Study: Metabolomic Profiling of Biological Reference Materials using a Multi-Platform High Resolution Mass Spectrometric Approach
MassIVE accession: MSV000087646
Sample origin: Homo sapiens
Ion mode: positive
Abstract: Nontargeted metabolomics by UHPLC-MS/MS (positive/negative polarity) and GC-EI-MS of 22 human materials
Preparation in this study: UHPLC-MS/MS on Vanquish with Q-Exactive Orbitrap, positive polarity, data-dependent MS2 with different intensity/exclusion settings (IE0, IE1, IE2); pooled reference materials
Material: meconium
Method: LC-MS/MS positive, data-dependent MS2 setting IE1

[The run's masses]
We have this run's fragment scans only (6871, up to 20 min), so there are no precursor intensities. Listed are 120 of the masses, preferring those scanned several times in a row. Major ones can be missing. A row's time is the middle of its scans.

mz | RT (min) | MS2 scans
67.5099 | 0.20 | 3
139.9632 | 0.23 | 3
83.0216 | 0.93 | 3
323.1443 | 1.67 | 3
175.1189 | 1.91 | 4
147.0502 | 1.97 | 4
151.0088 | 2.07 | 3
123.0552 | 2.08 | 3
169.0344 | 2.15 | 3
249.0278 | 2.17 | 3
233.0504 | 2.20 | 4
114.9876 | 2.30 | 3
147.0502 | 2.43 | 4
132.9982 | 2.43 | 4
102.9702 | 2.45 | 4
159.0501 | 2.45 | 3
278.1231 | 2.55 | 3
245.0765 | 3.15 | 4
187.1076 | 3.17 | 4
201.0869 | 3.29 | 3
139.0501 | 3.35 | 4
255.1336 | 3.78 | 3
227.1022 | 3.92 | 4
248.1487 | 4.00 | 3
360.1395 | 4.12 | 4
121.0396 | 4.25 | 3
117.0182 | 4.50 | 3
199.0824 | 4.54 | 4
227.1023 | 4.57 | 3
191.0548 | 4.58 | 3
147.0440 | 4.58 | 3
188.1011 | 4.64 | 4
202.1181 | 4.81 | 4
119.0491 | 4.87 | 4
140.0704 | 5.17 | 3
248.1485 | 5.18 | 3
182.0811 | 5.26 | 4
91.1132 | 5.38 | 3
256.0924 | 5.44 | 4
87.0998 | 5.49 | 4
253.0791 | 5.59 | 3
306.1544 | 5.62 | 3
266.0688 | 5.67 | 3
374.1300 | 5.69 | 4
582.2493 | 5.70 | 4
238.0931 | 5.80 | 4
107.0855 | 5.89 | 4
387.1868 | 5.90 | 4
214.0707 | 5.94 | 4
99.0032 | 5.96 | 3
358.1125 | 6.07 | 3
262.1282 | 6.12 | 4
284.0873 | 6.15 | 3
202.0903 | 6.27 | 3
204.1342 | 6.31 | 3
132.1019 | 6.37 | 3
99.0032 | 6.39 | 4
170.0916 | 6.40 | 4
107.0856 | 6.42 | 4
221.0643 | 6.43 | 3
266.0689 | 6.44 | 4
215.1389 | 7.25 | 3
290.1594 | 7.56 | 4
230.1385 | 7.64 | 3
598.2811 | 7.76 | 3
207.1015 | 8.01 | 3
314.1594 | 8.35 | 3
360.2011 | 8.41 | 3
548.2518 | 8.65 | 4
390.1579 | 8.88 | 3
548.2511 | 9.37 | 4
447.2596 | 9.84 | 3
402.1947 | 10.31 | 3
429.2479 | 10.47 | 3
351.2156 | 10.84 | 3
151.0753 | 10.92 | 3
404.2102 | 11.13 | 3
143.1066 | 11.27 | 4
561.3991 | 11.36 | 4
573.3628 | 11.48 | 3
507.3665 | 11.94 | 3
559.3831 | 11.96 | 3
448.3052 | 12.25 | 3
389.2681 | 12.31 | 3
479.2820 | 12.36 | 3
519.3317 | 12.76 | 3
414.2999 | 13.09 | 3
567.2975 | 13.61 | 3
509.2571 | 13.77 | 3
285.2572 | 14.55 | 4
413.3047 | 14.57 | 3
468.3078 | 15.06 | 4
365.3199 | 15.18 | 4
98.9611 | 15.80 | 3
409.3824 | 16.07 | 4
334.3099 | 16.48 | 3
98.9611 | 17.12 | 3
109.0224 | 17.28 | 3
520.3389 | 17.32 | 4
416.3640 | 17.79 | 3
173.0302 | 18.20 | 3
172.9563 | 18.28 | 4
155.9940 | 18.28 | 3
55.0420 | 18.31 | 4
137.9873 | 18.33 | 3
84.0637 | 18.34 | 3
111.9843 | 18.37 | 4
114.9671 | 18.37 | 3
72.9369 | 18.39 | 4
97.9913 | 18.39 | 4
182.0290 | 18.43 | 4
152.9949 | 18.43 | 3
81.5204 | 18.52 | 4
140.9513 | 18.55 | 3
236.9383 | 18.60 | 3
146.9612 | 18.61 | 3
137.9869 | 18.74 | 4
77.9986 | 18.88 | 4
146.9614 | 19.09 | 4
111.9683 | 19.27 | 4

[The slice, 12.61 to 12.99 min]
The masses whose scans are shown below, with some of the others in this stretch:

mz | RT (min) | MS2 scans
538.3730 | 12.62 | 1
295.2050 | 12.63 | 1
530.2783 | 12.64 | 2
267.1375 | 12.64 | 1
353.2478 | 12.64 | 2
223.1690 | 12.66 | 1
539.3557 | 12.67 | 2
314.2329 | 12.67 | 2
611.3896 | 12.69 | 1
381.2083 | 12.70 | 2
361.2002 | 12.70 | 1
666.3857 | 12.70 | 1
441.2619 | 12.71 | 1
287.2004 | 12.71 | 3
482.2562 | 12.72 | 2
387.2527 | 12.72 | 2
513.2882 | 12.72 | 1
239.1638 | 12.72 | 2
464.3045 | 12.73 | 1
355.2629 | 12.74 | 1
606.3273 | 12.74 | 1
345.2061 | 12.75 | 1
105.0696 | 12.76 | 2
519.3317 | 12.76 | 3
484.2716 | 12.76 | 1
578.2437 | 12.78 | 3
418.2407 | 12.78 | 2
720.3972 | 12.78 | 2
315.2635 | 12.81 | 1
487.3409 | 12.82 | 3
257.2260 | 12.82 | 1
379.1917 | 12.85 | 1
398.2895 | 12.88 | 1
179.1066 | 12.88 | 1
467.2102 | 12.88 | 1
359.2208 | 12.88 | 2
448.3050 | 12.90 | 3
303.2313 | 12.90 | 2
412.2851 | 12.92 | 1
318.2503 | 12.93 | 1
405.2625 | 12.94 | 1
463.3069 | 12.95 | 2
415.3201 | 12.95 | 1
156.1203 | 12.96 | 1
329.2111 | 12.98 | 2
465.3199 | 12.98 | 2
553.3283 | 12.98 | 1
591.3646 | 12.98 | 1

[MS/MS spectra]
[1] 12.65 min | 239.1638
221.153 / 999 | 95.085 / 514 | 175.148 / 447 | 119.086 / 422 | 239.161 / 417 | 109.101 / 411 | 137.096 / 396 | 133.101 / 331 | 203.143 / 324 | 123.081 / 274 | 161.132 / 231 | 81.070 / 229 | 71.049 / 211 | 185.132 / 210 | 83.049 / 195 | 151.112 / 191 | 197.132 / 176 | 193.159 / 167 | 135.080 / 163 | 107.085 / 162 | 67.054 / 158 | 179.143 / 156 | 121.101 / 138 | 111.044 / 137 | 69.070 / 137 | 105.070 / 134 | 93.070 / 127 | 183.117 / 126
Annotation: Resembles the [M+H-H2O]+ spectrum of 5-hydroxyculmorin (CC1(C)C(O)CCC2(C)C3C(O)CC2(C)C(O)C31, m/z 237.1849); the precursor differs by +O -CH2. That gives C14H23O3+. The link is tentative.
Annotated peaks:
  67.054 C5H7+ (C9H16O3 lost)
  69.070 C5H9+ (C9H14O3 lost)
  71.049 C4H7O+ (C10H16O2 lost)
  81.070 C6H9+ (C8H14O3 lost)
  83.049 C5H7O+ (C9H16O2 lost)
  93.070 C7H9+ (C7H14O3 lost)
  95.085 C7H11+ (C7H12O3 lost)
  105.070 C8H9+ (C6H14O3 lost)
  107.085 C8H11+ (C6H12O3 lost)
  109.101 C8H13+ (C6H10O3 lost)
  111.044 C6H7O2+ (C8H16O lost)
  119.086 C9H11+ (C5H12O3 lost)
  121.101 C9H13+ (C5H10O3 lost)
  123.081 C8H11O+ (C6H12O2 lost)
  133.101 C10H13+ (C4H10O3 lost)
  135.080 C9H11O+ (C5H12O2 lost)
  137.096 C9H13O+ (C5H10O2 lost)
  151.112 C10H15O+ (C4H8O2 lost)
  161.132 C12H17+ (C2H6O3 lost)
  175.148 C13H19+ (CH2O2 + H2O lost)
  179.143 C12H19O+ (C2H4O2 lost)
  193.159 C13H21O+ (CH2O2 lost)
  203.143 C14H19O+ (2 H2O lost)
  221.153 C14H21O2+ (H2O lost)

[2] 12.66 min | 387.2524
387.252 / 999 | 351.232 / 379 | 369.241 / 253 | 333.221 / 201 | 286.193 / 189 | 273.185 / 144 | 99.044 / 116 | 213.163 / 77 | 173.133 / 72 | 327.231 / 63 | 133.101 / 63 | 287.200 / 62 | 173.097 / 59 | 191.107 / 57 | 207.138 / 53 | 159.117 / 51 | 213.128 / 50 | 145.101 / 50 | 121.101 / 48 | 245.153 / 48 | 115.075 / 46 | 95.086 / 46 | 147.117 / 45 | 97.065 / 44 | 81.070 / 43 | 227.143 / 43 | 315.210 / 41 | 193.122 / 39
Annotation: Ion formula C24H35O4+; adduct and structure open. (p = 0.99). Class: Steroids and steroid derivatives.
Annotated peaks:
  81.070 C6H9+
  95.086 C7H11+
  97.065 C6H9O+
  99.044 C5H7O2+
  115.075 C6H11O2+
  121.101 C9H13+
  133.101 C10H13+
  145.101 C11H13+
  147.117 C11H15+
  159.117 C12H15+
  173.097 C12H13O+
  173.133 C13H17+
  191.107 C12H15O2+ (C12H20O2 lost)
  193.122 C12H17O2+ (C12H18O2 lost)
  207.138 C13H19O2+ (C11H16O2 lost)
  213.128 C15H17O+ (C9H18O3 lost)
  213.163 C16H21+ (C8H14O4 lost)
  227.143 C16H19O+ (C8H16O3 lost)
  245.153 C16H21O2+ (C8H14O2 lost)
  273.185 C18H25O2+ (C6H10O2 lost)
  286.193 C19H26O2+•
  287.200 C19H27O2+ (C5H8O2 lost)
  315.210 C24H27+
  327.231 C22H31O2+ (C2H4O2 lost)
  333.221 C24H29O+ (3 H2O lost)
  351.232 C24H31O2+ (2 H2O lost)
  387.252 C24H35O4+ precursor

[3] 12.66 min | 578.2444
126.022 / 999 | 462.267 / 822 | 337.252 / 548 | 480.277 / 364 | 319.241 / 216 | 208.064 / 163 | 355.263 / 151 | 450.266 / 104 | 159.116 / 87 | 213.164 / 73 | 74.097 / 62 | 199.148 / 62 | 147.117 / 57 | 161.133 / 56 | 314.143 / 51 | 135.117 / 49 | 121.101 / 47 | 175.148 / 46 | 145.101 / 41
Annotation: Ion formula C26H44NO9S2+; adduct and structure open. (p = 1.00). Class: Steroids and steroid derivatives.
Annotated peaks:
  74.097 C4H12N+
  121.101 C9H13+
  126.022 C2H8NO3S+
  135.117 C10H15+
  145.101 C11H13+
  147.117 C11H15+
  159.116 C12H15+
  161.133 C12H17+
  175.148 C13H19+
  199.148 C15H19+
  208.064 C7H14NO4S+
  213.164 C16H21+
  314.143 C15H24NO4S+
  319.241 C24H31+
  337.252 C24H33O+
  355.263 C24H35O2+
  450.266 C25H40NO4S+ (CH4O5S lost)
  480.277 C26H42NO5S+ (H2O4S lost)

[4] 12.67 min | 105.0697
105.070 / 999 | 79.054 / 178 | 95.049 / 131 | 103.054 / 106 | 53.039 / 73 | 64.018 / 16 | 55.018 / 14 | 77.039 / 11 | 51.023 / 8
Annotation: Ion formula C8H9+; adduct and structure open. (p = 1.00).
Annotated peaks:
  51.023 C4H3+ (C4H6 lost)
  53.039 C4H5+ (C4H4 lost)
  77.039 C6H5+ (C2H4 lost)
  79.054 C6H7+ (C2H2 lost)
  105.070 C8H9+ precursor

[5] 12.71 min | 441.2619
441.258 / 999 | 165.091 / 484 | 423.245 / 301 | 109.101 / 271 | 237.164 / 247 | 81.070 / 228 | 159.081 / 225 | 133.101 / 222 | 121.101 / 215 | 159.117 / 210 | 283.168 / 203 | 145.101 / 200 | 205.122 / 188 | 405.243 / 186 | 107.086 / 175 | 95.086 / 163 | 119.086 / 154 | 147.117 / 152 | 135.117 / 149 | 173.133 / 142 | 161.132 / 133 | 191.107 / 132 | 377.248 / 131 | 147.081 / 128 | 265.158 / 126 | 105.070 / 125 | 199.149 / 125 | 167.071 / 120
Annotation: Small ions: 173.133 C13H17+, 167.071 C9H11O3+, 165.091 C10H13O2+, 161.132 C12H17+, 147.117 C11H15+, 145.101 C11H13+, 135.117 C10H15+, 133.101 C10H13+, 121.101 C9H13+, 119.086 C9H11+, 109.101 C8H13+, 107.086 C8H11+, 105.070 C8H9+, 95.086 C7H11+, 81.070 C6H9+. Formula: undetermined. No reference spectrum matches.

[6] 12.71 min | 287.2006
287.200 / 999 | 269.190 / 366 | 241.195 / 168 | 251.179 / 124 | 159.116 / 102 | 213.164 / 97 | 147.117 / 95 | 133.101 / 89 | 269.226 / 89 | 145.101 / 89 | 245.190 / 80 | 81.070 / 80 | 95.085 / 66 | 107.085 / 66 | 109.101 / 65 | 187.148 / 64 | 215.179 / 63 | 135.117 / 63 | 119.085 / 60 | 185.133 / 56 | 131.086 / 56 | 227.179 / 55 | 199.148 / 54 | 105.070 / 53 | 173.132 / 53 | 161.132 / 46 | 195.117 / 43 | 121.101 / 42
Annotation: Ion formula C19H27O2+; adduct and structure open. (p = 1.00).
Annotated peaks:
  81.070 C6H9+
  95.085 C7H11+ (C12H16O2 lost)
  105.070 C8H9+ (C11H18O2 lost)
  107.085 C8H11+ (C11H16O2 lost)
  109.101 C8H13+ (C11H14O2 lost)
  119.085 C9H11+ (C10H16O2 lost)
  121.101 C9H13+ (C10H14O2 lost)
  131.086 C10H11+ (C9H16O2 lost)
  133.101 C10H13+ (C9H14O2 lost)
  135.117 C10H15+ (C9H12O2 lost)
  145.101 C11H13+ (C8H14O2 lost)
  147.117 C11H15+ (C8H12O2 lost)
  159.116 C12H15+ (C7H12O2 lost)
  161.132 C12H17+ (C7H10O2 lost)
  173.132 C13H17+ (C6H10O2 lost)
  185.133 C14H17+ (C5H10O2 lost)
  187.148 C14H19+ (C5H8O2 lost)
  199.148 C15H19+ (C4H8O2 lost)
  213.164 C16H21+ (C3H6O2 lost)
  215.179 C16H23+ (C3H4O2 lost)
  227.179 C17H23+ (C2H4O2 lost)
  241.195 C18H25+ (CH2O2 lost)
  245.190 C17H25O+ (C2H2O lost)
  251.179 C19H23+ (2 H2O lost)
  269.190 C19H25O+ (H2O lost)
  287.200 C19H27O2+ precursor

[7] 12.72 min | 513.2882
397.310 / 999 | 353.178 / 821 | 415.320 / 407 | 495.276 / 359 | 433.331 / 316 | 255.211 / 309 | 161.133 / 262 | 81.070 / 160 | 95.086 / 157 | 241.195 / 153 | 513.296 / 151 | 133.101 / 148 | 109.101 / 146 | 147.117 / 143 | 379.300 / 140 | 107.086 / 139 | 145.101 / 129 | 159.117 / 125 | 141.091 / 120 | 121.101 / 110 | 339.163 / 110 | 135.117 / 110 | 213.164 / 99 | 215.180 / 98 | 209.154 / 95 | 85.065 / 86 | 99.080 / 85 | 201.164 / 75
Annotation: Precursor loses SO3 to 433.331. Small ions: 161.133 C12H17+, 159.117 C12H15+, 147.117 C11H15+, 145.101 C11H13+, 141.091 C8H13O2+, 135.117 C10H15+, 133.101 C10H13+, 121.101 C9H13+, 109.101 C8H13+, 107.086 C8H11+, 99.080 C6H11O+, 95.086 C7H11+, 85.065 C5H9O+, 81.070 C6H9+. Candidate ion formulas, none certain: C27H45O7S+ 0.35. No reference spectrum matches. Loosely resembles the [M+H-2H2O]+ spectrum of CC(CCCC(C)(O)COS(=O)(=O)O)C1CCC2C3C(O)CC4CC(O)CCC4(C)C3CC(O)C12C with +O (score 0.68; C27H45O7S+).

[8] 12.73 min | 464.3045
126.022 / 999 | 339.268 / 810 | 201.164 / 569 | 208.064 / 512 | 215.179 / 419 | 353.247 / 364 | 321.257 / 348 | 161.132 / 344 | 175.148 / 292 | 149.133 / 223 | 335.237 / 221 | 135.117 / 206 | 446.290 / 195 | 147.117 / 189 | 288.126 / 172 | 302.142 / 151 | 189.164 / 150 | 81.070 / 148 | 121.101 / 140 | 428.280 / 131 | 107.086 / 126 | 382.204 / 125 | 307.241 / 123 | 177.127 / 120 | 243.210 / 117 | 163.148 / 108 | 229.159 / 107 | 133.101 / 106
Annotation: Small ions: 163.148 C12H19+, 161.132 C12H17+, 149.133 C11H17+, 147.117 C11H15+, 135.117 C10H15+, 133.101 C10H13+, 121.101 C9H13+, 107.086 C8H11+, 81.070 C6H9+. Formula: undetermined. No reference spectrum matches.

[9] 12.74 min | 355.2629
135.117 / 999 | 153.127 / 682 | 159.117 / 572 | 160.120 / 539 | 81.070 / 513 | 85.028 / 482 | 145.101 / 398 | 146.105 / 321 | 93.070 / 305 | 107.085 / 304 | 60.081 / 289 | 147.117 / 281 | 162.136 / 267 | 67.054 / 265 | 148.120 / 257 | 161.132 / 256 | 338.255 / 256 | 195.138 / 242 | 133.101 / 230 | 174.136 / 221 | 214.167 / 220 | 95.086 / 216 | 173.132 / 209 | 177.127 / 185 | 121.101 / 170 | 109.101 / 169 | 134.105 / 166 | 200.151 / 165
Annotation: Ion formula C24H35O2+; adduct and structure open. (p = 0.93). Class: Steroids and steroid derivatives.
Annotated peaks:
  67.054 C5H7+
  81.070 C6H9+
  85.028 C4H5O2+
  93.070 C7H9+
  95.086 C7H11+
  107.085 C8H11+
  109.101 C8H13+
  121.101 C9H13+
  133.101 C10H13+
  135.117 C10H15+
  145.101 C11H13+
  147.117 C11H15+
  153.127 C10H17O+
  159.117 C12H15+ (C12H20O2 lost)
  161.132 C12H17+ (C12H18O2 lost)
  173.132 C13H17+ (C11H18O2 lost)
  177.127 C12H17O+ (C12H18O lost)
  195.138 C12H19O2+ (C12H16 lost)

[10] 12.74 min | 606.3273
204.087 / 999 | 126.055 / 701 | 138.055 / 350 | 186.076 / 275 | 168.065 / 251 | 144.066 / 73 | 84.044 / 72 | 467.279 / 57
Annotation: Best ion formula, uncertain: C32H48NO10+. (p = 0.79).
Annotated peaks:
  84.044 C4H6NO+
  126.055 C6H8NO2+
  138.055 C7H8NO2+
  144.066 C6H10NO3+
  168.065 C8H10NO3+
  186.076 C8H12NO4+
  204.087 C8H14NO5+
  467.279 C29H39O5+ (C3H9NO5 lost)

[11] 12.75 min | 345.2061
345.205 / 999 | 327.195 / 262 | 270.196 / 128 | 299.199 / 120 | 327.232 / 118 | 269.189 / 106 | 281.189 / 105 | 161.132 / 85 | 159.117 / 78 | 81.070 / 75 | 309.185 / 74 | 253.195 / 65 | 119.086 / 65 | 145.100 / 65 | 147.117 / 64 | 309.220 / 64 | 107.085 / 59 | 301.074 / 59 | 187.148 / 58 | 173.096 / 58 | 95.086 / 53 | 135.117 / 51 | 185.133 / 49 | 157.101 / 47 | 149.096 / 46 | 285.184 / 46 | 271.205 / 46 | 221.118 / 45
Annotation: Ion formula C21H29O4+; adduct and structure open. (p = 0.99).
Chance of each structure:
  CC12CCC(=O)C=C1CCC1C2C(O)CC2(C)C(C(O)C(=O)O)CCC12 as [M+H-H2O]+ (0.07)
  CC12CCC(=O)C=C1C=CC1C2CCC2(C)C(C(=O)C(O)O)CCC12 as [M+H]+ (0.05)
  CC12CCC(O)CC1CCC1C2C(=O)CC2(C)C1CCC2(O)C(O)C(=O)O as [M+H-2H2O]+ (0.05)
  none of these (0.83)
Annotated peaks:
  81.070 C6H9+
  95.086 C7H11+
  107.085 C8H11+
  119.086 C9H11+
  135.117 C10H15+
  145.100 C11H13+
  147.117 C11H15+ (C10H14O4 lost)
  149.096 C10H13O+ (C11H16O3 lost)
  157.101 C12H13+ (C9H16O4 lost)
  159.117 C12H15+ (C9H14O4 lost)
  161.132 C12H17+ (C9H12O4 lost)
  173.096 C12H13O+ (C9H16O3 lost)
  185.133 C14H17+ (C7H12O4 lost)
  187.148 C14H19+ (C7H10O4 lost)
  221.118 C13H17O3+ (C8H12O lost)
  253.195 C19H25+ (C2H4O4 lost)
  269.189 C19H25O+ (C2H4O3 lost)
  271.205 C19H27O+ (C2H2O3 lost)
  281.189 C20H25O+ (CH2O2 + H2O lost)
  299.199 C20H27O2+ (CH2O2 lost)
  309.185 C21H25O2+ (2 H2O lost)
  327.195 C21H27O3+ (H2O lost)
  345.205 C21H29O4+ precursor

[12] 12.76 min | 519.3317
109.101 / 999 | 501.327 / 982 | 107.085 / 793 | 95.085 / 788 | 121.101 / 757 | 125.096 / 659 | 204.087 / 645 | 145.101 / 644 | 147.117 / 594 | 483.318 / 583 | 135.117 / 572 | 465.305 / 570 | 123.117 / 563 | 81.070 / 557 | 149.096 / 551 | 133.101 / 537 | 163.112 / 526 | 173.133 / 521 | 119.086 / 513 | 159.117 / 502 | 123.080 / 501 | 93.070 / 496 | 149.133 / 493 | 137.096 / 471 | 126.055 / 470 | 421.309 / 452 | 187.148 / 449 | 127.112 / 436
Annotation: Ion formula C30H47O7+; adduct and structure open. (p = 0.95).
Annotated peaks:
  81.070 C6H9+
  93.070 C7H9+
  95.085 C7H11+
  107.085 C8H11+
  109.101 C8H13+
  119.086 C9H11+
  121.101 C9H13+
  123.080 C8H11O+
  123.117 C9H15+
  125.096 C8H13O+
  127.112 C8H15O+
  133.101 C10H13+
  135.117 C10H15+
  137.096 C9H13O+
  145.101 C11H13+
  147.117 C11H15+
  149.096 C10H13O+
  149.133 C11H17+
  159.117 C12H15+
  163.112 C11H15O+
  173.133 C13H17+
  187.148 C14H19+
  421.309 C29H41O2+

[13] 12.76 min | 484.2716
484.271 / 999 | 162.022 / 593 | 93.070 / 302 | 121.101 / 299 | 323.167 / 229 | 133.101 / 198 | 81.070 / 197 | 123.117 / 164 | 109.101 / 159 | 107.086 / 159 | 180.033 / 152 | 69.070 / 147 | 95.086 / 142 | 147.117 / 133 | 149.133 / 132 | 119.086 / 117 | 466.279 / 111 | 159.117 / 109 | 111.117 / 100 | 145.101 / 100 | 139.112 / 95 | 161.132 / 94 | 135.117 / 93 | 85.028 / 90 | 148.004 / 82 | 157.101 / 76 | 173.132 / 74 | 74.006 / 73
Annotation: Candidate ion formulas, none certain: C25H42NO6S+ 0.73. Under C25H42NO6S+: peaks explained: 323.167 C18H27O3S+, 180.033 C5H10NO4S+, 173.132 C13H17+, 162.022 C5H8NO3S+, 161.132 C12H17+, 159.117 C12H15+, 157.101 C12H13+, 149.133 C11H17+, 147.117 C11H15+, 145.101 C11H13+, 139.112 C9H15O+, 135.117 C10H15+, 133.101 C10H13+, 123.117 C9H15+, 121.101 C9H13+, 119.086 C9H11+, 111.117 C8H15+, 109.101 C8H13+, 107.086 C8H11+, 95.086 C7H11+, 93.070 C7H9+, 85.028 C4H5O2+, 81.070 C6H9+, 74.006 C2H4NS+, 69.070 C5H9+. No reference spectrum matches.

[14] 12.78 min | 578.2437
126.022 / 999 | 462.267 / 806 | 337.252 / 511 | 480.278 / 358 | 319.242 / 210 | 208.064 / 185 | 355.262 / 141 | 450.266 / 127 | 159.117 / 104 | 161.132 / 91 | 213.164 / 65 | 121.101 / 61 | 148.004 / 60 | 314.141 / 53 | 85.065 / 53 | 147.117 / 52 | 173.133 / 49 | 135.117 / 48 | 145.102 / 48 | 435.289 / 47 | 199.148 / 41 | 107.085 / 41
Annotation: Ion formula C26H44NO9S2+; adduct and structure open. (p = 1.00). Class: Steroids and steroid derivatives.
Annotated peaks:
  85.065 C5H9O+
  107.085 C8H11+
  121.101 C9H13+
  126.022 C2H8NO3S+
  135.117 C10H15+
  145.102 C11H13+
  147.117 C11H15+
  159.117 C12H15+
  161.132 C12H17+
  173.133 C13H17+
  199.148 C15H19+
  208.064 C7H14NO4S+
  213.164 C16H21+
  314.141 C15H24NO4S+
  319.242 C24H31+
  337.252 C24H33O+
  355.262 C24H35O2+
  450.266 C25H40NO4S+ (CH4O5S lost)
  480.278 C26H42NO5S+ (H2O4S lost)

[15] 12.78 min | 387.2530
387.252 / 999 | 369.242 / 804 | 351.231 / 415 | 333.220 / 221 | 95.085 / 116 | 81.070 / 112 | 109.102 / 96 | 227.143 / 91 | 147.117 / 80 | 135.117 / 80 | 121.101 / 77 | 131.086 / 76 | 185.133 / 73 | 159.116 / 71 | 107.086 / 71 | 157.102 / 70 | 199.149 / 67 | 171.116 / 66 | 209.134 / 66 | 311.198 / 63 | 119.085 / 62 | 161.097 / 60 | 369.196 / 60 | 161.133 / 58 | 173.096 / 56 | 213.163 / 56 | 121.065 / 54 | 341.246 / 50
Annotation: Ion formula C24H35O4+; adduct and structure open. (p = 1.00). Class: Steroids and steroid derivatives.
Annotated peaks:
  81.070 C6H9+
  95.085 C7H11+
  107.086 C8H11+
  109.102 C8H13+
  119.085 C9H11+
  121.065 C8H9O+
  121.101 C9H13+
  131.086 C10H11+
  135.117 C10H15+
  147.117 C11H15+
  157.102 C12H13+
  159.116 C12H15+
  161.097 C11H13O+
  161.133 C12H17+
  171.116 C13H15+
  173.096 C12H13O+
  185.133 C14H17+
  199.149 C15H19+ (C9H16O4 lost)
  213.163 C16H21+ (C8H14O4 lost)
  227.143 C16H19O+ (C8H16O3 lost)
  351.231 C24H31O2+ (2 H2O lost)
  369.242 C24H33O3+ (H2O lost)
  387.252 C24H35O4+ precursor

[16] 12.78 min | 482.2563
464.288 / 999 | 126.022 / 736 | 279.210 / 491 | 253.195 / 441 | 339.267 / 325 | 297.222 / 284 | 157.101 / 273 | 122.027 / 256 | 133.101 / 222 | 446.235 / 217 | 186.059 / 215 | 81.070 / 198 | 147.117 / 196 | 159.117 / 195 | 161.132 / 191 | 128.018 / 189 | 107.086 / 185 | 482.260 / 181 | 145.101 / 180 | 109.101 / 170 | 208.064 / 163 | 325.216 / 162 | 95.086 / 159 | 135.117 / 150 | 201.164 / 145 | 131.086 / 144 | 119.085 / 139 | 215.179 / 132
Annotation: Precursor loses 2 H2O to 446.235. Small ions: 161.132 C12H17+, 159.117 C12H15+, 157.101 C12H13+, 147.117 C11H15+, 145.101 C11H13+, 135.117 C10H15+, 133.101 C10H13+, 131.086 C10H11+, 119.085 C9H11+, 109.101 C8H13+, 107.086 C8H11+, 95.086 C7H11+, 81.070 C6H9+. Formula: undetermined. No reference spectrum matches.

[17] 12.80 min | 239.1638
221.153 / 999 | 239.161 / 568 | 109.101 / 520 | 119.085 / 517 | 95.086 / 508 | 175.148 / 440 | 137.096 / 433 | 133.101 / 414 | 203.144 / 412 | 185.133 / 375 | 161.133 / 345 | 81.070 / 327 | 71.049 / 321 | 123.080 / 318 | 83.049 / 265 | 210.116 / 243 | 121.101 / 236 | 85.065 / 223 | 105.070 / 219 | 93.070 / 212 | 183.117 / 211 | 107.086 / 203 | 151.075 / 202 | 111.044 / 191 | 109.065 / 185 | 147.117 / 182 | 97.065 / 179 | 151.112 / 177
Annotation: Ion formula C14H23O3+; adduct and structure open. (p = 1.00).
Annotated peaks:
  71.049 C4H7O+ (C10H16O2 lost)
  81.070 C6H9+ (C8H14O3 lost)
  83.049 C5H7O+ (C9H16O2 lost)
  85.065 C5H9O+ (C9H14O2 lost)
  93.070 C7H9+ (C7H14O3 lost)
  95.086 C7H11+ (C7H12O3 lost)
  97.065 C6H9O+ (C8H14O2 lost)
  105.070 C8H9+ (C6H14O3 lost)
  107.086 C8H11+ (C6H12O3 lost)
  109.065 C7H9O+ (C7H14O2 lost)
  109.101 C8H13+ (C6H10O3 lost)
  111.044 C6H7O2+ (C8H16O lost)
  119.085 C9H11+ (C5H12O3 lost)
  121.101 C9H13+ (C5H10O3 lost)
  123.080 C8H11O+ (C6H12O2 lost)
  133.101 C10H13+ (C4H10O3 lost)
  137.096 C9H13O+ (C5H10O2 lost)
  147.117 C11H15+ (C3H8O3 lost)
  151.075 C9H11O2+ (C5H12O lost)
  151.112 C10H15O+ (C4H8O2 lost)
  161.133 C12H17+ (C2H6O3 lost)
  175.148 C13H19+ (CH2O2 + H2O lost)
  185.133 C14H17+ (3 H2O lost)
  203.144 C14H19O+ (2 H2O lost)
  221.153 C14H21O2+ (H2O lost)

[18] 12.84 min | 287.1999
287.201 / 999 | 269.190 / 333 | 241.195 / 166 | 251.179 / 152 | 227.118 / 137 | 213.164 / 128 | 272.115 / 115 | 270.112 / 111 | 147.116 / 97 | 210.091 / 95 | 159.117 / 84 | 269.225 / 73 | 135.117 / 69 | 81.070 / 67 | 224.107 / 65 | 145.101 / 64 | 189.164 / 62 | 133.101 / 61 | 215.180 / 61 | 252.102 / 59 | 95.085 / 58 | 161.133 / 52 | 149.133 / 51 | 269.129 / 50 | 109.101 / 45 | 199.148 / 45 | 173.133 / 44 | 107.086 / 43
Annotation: Ion formula C19H27O2+; adduct and structure open. (p = 1.00).
Annotated peaks:
  81.070 C6H9+
  95.085 C7H11+ (C12H16O2 lost)
  107.086 C8H11+ (C11H16O2 lost)
  109.101 C8H13+ (C11H14O2 lost)
  133.101 C10H13+ (C9H14O2 lost)
  135.117 C10H15+ (C9H12O2 lost)
  145.101 C11H13+ (C8H14O2 lost)
  147.116 C11H15+ (C8H12O2 lost)
  149.133 C11H17+ (C8H10O2 lost)
  159.117 C12H15+ (C7H12O2 lost)
  161.133 C12H17+ (C7H10O2 lost)
  173.133 C13H17+ (C6H10O2 lost)
  189.164 C14H21+ (C5H6O2 lost)
  199.148 C15H19+ (C4H8O2 lost)
  213.164 C16H21+ (C3H6O2 lost)
  215.180 C16H23+ (C3H4O2 lost)
  241.195 C18H25+ (CH2O2 lost)
  251.179 C19H23+ (2 H2O lost)
  269.190 C19H25O+ (H2O lost)
  287.201 C19H27O2+ precursor

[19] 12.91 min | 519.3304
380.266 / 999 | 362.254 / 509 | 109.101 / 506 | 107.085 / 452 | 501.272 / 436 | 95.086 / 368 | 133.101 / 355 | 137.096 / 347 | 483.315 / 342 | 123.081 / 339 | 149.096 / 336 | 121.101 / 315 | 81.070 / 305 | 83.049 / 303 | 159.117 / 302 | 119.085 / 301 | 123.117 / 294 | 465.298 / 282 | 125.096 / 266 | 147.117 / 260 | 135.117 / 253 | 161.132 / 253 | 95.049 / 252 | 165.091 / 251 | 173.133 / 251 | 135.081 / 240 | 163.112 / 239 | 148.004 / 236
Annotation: Ion formula C30H47O7+; adduct and structure open. This scan alone may not settle the call. (p = 0.90).
Annotated peaks:
  81.070 C6H9+
  83.049 C5H7O+
  95.049 C6H7O+
  95.086 C7H11+
  107.085 C8H11+
  109.101 C8H13+
  119.085 C9H11+
  121.101 C9H13+
  123.081 C8H11O+
  123.117 C9H15+
  125.096 C8H13O+
  133.101 C10H13+
  135.081 C9H11O+
  135.117 C10H15+
  137.096 C9H13O+
  147.117 C11H15+
  149.096 C10H13O+
  159.117 C12H15+
  161.132 C12H17+
  163.112 C11H15O+
  165.091 C10H13O2+
  173.133 C13H17+

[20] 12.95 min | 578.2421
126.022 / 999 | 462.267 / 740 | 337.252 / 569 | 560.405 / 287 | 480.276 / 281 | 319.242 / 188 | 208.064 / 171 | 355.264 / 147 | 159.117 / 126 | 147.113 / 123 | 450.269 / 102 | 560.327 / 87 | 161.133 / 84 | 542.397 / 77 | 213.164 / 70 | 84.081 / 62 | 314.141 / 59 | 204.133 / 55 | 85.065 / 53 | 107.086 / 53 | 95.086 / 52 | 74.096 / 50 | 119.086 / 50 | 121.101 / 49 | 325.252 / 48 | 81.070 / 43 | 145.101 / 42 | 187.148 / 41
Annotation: Ion formula C26H44NO9S2+; adduct and structure open. (p = 1.00). Class: Steroids and steroid derivatives.
Annotated peaks:
  74.096 C4H12N+
  81.070 C6H9+
  84.081 C5H10N+
  85.065 C5H9O+
  95.086 C7H11+
  107.086 C8H11+
  119.086 C9H11+
  121.101 C9H13+
  126.022 C2H8NO3S+
  145.101 C11H13+
  159.117 C12H15+
  161.133 C12H17+
  187.148 C14H19+
  208.064 C7H14NO4S+
  213.164 C16H21+
  314.141 C15H24NO4S+
  319.242 C24H31+
  325.252 C23H33O+
  337.252 C24H33O+
  355.264 C24H35O2+
  480.276 C26H42NO5S+ (H2O4S lost)

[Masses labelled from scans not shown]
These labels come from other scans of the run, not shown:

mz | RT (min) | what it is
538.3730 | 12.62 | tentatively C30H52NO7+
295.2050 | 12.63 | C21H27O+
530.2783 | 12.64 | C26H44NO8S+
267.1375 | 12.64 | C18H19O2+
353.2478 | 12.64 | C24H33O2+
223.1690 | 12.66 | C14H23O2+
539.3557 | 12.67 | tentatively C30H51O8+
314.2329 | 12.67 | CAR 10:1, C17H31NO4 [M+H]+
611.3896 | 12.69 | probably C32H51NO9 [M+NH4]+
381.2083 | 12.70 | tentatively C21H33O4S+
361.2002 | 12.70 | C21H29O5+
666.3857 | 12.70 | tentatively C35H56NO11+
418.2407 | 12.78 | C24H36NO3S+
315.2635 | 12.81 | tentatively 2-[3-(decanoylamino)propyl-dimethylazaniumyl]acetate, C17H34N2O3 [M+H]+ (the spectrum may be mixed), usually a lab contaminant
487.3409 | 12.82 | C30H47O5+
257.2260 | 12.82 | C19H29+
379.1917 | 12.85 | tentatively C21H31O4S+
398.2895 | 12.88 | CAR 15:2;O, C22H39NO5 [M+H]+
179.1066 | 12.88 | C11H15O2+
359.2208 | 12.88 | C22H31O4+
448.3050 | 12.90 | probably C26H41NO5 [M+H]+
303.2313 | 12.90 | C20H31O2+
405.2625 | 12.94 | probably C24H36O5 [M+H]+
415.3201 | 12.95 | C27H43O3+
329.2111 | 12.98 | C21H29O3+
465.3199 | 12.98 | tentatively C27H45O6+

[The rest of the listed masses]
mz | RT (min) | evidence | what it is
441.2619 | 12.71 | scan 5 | unassigned
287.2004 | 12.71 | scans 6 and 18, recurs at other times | C19H27O2+ (perhaps background, or a peak's tail)
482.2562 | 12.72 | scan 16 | unassigned
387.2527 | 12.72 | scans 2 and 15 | C24H35O4+
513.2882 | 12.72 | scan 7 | unassigned
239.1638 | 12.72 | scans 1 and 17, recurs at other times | C14H23O3+ (perhaps background, or a peak's tail)
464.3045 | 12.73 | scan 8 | unassigned
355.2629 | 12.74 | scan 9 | C24H35O2+
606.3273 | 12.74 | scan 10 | tentatively C32H48NO10+
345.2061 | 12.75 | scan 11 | C21H29O4+
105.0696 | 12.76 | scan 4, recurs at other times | C8H9+ (perhaps background, or a peak's tail)
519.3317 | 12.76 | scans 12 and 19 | C30H47O7+
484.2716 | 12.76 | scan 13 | unassigned
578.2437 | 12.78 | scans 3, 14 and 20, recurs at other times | C26H44NO9S2+ (perhaps background, or a peak's tail)
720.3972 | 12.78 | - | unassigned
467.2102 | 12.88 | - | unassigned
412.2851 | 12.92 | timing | probably [M+H-2H2O]+ of the molecule that gives 448.3050 (C26H41NO5)
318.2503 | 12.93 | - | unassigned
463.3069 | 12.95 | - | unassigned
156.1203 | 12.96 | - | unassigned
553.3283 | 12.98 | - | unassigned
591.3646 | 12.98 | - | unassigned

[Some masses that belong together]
- At 12.90 min, 2 masses probably come from one molecule, C26H41NO5: 448.3050 [M+H]+ and 412.2851 [M+H-2H2O]+.